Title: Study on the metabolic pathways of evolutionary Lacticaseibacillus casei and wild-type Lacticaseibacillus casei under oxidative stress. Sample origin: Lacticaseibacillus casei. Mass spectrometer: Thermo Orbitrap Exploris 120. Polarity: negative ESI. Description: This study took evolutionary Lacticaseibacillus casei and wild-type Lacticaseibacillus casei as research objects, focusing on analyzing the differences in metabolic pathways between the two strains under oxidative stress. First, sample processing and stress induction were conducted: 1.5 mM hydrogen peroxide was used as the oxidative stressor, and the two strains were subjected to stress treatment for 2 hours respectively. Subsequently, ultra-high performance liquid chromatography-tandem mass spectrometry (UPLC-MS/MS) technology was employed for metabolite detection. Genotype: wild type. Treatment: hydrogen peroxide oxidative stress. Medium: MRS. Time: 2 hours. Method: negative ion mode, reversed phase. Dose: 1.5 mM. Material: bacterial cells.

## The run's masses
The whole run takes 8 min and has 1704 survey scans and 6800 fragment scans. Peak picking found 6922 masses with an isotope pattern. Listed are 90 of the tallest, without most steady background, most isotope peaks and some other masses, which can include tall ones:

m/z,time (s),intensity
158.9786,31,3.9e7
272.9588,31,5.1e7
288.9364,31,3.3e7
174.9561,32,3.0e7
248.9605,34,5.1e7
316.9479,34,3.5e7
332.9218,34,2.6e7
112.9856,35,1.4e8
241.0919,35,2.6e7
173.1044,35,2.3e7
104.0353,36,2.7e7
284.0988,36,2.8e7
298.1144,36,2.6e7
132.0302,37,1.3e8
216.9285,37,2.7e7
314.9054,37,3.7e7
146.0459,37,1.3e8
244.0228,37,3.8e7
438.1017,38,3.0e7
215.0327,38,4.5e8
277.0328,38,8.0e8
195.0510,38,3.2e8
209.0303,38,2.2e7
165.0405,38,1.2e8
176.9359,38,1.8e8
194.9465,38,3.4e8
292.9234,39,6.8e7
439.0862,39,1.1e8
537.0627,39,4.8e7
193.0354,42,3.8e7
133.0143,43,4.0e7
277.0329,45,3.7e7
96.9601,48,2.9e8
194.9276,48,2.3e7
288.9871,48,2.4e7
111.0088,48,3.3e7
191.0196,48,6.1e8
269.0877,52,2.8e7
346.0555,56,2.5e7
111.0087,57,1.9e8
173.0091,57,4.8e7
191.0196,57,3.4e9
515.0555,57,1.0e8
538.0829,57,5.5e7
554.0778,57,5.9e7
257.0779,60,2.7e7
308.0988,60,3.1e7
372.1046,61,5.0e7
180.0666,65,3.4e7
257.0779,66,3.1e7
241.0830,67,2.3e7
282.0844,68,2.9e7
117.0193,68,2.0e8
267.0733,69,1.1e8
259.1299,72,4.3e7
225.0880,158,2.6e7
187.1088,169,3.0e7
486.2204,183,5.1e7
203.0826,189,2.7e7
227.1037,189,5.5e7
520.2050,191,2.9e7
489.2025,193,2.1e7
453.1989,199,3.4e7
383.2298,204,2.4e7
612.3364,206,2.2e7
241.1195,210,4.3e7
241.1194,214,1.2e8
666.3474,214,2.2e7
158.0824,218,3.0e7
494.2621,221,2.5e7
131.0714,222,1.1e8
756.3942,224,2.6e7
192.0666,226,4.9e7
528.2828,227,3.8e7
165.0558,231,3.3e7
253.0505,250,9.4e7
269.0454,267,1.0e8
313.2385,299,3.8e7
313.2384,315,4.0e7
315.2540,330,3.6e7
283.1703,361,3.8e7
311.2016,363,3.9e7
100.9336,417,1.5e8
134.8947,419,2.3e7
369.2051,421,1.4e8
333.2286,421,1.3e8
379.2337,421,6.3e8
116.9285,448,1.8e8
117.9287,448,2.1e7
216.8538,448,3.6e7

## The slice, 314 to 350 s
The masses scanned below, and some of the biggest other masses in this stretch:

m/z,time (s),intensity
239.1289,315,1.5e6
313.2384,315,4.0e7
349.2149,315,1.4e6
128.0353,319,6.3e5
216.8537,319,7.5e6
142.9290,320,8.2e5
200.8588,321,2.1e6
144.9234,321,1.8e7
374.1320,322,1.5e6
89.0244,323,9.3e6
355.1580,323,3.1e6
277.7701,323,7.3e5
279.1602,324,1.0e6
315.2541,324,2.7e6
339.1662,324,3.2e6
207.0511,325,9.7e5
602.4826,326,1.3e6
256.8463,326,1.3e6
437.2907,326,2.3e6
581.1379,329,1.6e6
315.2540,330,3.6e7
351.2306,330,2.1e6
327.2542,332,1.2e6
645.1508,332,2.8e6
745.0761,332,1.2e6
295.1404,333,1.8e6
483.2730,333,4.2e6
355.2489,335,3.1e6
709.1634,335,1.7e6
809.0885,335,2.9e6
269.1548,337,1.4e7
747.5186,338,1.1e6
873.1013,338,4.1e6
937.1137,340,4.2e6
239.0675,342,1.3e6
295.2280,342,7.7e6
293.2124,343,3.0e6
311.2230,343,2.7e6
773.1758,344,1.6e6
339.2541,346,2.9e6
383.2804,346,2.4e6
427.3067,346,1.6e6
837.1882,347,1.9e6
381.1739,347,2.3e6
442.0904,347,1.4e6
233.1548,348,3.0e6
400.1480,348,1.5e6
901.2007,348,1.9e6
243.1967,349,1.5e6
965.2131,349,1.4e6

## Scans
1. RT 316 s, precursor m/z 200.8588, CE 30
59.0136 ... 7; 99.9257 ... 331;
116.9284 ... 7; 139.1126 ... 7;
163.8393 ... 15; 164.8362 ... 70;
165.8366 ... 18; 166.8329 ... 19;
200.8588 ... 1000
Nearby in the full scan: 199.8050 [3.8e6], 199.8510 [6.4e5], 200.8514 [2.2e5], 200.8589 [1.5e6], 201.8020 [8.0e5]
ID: Likely inorganic or metal-containing ion.

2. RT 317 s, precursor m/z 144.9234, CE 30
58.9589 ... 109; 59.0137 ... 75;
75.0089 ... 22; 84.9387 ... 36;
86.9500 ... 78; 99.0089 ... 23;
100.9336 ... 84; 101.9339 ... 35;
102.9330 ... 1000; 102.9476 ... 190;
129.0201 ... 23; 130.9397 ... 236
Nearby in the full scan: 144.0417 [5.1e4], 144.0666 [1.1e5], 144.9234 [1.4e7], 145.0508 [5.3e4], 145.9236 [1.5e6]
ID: Likely inorganic or metal-containing ion.

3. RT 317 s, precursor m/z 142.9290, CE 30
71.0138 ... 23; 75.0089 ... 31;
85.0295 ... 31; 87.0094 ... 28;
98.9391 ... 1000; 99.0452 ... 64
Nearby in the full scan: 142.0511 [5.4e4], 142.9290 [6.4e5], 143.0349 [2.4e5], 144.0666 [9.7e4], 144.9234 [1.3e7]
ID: Likely inorganic or metal-containing ion.

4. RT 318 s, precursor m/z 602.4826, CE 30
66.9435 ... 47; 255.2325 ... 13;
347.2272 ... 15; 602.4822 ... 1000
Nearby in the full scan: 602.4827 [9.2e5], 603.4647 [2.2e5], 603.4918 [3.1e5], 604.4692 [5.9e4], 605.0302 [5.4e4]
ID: Tentative composition C34H68NO5S-.

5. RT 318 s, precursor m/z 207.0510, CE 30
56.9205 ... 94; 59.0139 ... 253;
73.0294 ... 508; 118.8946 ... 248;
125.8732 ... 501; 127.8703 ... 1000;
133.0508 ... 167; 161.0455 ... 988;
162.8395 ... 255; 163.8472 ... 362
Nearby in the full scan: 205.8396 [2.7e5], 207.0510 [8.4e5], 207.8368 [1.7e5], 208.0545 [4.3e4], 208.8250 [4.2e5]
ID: Ion formula C7H11O7-; adduct and structure open. Some main peaks are unassigned, so the spectrum may be mixed.

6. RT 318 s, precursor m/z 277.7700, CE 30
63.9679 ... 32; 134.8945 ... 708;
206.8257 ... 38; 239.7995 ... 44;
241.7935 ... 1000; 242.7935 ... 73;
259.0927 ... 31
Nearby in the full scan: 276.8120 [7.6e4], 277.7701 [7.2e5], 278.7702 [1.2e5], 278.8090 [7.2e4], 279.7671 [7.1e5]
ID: Likely inorganic or metal-containing ion.

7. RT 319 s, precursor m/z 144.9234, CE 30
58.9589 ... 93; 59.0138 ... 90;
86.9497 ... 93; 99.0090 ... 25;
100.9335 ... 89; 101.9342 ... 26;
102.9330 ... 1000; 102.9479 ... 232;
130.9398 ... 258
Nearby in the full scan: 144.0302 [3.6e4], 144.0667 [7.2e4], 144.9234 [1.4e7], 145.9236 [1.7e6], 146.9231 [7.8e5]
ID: Likely inorganic or metal-containing ion.

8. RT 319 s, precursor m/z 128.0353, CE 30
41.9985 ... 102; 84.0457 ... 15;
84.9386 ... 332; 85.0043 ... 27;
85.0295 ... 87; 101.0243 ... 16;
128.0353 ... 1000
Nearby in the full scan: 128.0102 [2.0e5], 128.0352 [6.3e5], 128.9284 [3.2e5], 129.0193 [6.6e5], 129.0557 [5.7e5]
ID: Ion formula C5H6NO3-; adduct and structure open.

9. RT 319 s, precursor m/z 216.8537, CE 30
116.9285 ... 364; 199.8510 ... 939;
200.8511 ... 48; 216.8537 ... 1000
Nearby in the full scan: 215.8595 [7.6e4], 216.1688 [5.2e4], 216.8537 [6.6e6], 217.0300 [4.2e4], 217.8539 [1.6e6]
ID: Likely inorganic or metal-containing ion.

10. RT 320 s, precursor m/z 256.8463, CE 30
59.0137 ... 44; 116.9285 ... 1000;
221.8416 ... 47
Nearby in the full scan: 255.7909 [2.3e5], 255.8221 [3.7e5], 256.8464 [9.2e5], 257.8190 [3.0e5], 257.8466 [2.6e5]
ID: Likely inorganic or metal-containing ion.

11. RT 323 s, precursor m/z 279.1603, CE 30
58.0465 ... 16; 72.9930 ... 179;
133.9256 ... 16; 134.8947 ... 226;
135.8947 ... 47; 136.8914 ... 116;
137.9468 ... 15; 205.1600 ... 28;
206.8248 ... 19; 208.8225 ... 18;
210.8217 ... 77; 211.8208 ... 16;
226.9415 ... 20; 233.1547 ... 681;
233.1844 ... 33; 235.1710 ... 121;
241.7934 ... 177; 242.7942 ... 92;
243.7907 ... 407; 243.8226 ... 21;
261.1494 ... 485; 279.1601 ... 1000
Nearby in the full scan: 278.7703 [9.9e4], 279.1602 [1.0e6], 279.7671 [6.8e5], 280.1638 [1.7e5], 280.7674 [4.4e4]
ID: Ion formula C16H23O4-; adduct and structure open.
Annotated peaks: 279.1601 = C16H23O4- precursor; 261.1494 = C16H21O3-; 235.1710 = C15H23O2-; 233.1547 = C15H21O2-; 205.1600 = C14H21O-; 72.9930 = C2HO3-

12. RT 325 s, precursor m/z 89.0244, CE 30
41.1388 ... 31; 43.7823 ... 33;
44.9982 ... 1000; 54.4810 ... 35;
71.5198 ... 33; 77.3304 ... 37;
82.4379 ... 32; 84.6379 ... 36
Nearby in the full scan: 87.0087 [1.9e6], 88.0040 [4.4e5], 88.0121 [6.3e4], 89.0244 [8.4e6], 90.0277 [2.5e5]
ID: Ion formula C3H5O3-; adduct and structure open. This scan alone may not settle the call.
Annotated peaks: 44.9982 = CHO2-

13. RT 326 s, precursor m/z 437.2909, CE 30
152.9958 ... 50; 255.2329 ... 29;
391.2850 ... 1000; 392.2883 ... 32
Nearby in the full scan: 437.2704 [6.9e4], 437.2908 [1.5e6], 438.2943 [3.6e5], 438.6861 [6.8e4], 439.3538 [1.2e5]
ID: Ion formula C25H41O6-; adduct and structure open. Likely class: Steroids and steroid derivatives.
Annotated peaks: 391.2850 = C24H39O4-

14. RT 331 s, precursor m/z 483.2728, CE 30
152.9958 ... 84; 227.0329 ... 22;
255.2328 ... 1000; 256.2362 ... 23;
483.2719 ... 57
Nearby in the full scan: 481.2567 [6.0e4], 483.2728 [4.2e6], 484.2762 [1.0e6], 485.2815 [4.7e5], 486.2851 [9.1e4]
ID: lysophosphatidylglycerol; LPG 16:0; C22H45O9P; [M-H]-.
Annotated peaks: 483.2719 = C22H44O9P- precursor; 255.2328 = C16H31O2-; 152.9958 = C3H6O5P-

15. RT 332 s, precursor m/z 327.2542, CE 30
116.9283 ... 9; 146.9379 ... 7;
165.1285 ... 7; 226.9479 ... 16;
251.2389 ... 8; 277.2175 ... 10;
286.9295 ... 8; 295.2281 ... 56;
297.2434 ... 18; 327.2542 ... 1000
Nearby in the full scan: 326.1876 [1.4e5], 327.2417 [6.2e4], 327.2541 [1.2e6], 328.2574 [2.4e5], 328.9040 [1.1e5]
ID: Likely formula C19H36O4 ([M-H]-, ion C19H35O4-).
Annotated peaks: 327.2542 = C19H35O4- precursor; 297.2434 = C18H33O3-; 295.2281 = C18H31O3-; 277.2175 = C18H29O2-; 251.2389 = C17H31O-; 165.1285 = C11H17O-

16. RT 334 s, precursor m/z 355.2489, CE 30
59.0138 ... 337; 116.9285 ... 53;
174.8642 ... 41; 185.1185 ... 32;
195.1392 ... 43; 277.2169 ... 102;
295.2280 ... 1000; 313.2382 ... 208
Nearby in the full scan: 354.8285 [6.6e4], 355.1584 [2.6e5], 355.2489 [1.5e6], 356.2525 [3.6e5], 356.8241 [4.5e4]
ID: Ion formula C20H35O5-; adduct and structure open.
Annotated peaks: 313.2382 = C18H33O4-; 295.2280 = C18H31O3-; 277.2169 = C18H29O2-; 195.1392 = C12H19O2-; 59.0138 = C2H3O2-

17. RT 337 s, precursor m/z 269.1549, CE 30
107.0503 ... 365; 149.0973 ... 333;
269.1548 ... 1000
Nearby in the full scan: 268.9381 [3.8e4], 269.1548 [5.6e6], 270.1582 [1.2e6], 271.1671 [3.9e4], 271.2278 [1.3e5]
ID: Likely formula C18H22O2 ([M-H]-, ion C18H21O2-). Likely class: Benzene and substituted derivatives.
Annotated peaks: 269.1548 = C18H21O2- precursor; 149.0973 = C10H13O-; 107.0503 = C7H7O-

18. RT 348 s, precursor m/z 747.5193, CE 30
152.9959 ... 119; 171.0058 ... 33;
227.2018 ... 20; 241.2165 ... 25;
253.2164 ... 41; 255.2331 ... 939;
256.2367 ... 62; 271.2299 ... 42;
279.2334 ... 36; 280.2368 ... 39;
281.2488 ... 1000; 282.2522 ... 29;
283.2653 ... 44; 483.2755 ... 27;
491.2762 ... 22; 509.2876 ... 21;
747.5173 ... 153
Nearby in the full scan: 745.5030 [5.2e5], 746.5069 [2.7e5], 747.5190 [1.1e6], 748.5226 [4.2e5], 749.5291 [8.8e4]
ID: PG 16:0_18:1, C40H77O10P, [M-H]-; phosphatidylglycerol (or its isomer BMP) by its class-specific fragments.
Annotated peaks: 747.5173 = C40H76O10P- precursor; 281.2488 = C18H33O2-; 255.2331 = C16H31O2-; 253.2164 = C16H29O2-; 152.9959 = C3H6O5P-

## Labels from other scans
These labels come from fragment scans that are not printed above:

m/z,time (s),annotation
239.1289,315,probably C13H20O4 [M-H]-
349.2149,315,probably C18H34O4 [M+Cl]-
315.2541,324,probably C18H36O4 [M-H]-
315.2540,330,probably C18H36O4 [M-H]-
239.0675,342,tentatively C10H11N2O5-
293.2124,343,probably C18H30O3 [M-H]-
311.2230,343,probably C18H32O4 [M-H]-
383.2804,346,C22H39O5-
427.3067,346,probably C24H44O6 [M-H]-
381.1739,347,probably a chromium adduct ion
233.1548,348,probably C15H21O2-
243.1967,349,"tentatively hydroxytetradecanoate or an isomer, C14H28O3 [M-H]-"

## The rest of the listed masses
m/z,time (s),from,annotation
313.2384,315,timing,probably [M-H]- of the molecule that gives 349.2149 (C18H34O4)
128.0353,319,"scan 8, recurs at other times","probably C5H6NO3- (perhaps background, or a peak's tail)"
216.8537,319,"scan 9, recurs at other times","probably an inorganic or metal-containing ion (perhaps background, or a peak's tail)"
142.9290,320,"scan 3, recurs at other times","probably an inorganic or metal-containing ion (perhaps background, or a peak's tail)"
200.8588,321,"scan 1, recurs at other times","probably an inorganic or metal-containing ion (perhaps background, or a peak's tail)"
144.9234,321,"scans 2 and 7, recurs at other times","probably an inorganic or metal-containing ion (perhaps background, or a peak's tail)"
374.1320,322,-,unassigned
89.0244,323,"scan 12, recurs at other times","probably C3H5O3- (perhaps background, or a peak's tail)"
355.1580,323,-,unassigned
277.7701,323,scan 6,probably an inorganic or metal-containing ion
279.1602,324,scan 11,C16H23O4-
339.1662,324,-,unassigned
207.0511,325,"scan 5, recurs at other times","probably C7H11O7- (the spectrum may be mixed) (perhaps background, or a peak's tail)"
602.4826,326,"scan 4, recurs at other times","tentatively C34H68NO5S- (perhaps background, or a peak's tail)"
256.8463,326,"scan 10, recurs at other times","probably an inorganic or metal-containing ion (perhaps background, or a peak's tail)"
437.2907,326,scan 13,C25H41O6-
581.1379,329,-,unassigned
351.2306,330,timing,probably [M+Cl]- of the molecule that gives 315.2540 (C18H36O4)
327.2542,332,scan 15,probably C19H36O4 [M-H]-
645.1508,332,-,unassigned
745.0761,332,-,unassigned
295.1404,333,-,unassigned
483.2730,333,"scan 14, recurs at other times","LPG 16:0, C22H45O9P [M-H]- (perhaps background, or a peak's tail)"
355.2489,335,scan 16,C20H35O5-
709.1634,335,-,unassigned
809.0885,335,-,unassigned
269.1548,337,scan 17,probably C18H22O2 [M-H]-
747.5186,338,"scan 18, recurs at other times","PG 16:0_18:1 or its isomer BMP, C40H77O10P [M-H]- (perhaps background, or a peak's tail)"
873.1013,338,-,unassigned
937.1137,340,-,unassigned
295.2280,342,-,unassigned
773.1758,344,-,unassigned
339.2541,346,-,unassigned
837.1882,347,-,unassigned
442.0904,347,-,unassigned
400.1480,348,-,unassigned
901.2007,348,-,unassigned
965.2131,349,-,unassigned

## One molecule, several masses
- At 315 s, 2 masses probably come from one molecule, C18H34O4: 349.2149 [M+Cl]- and 313.2384 [M-H]-.
- At 330 s, 2 masses probably come from one molecule, C18H36O4: 315.2540 [M-H]- and 351.2306 [M+Cl]-.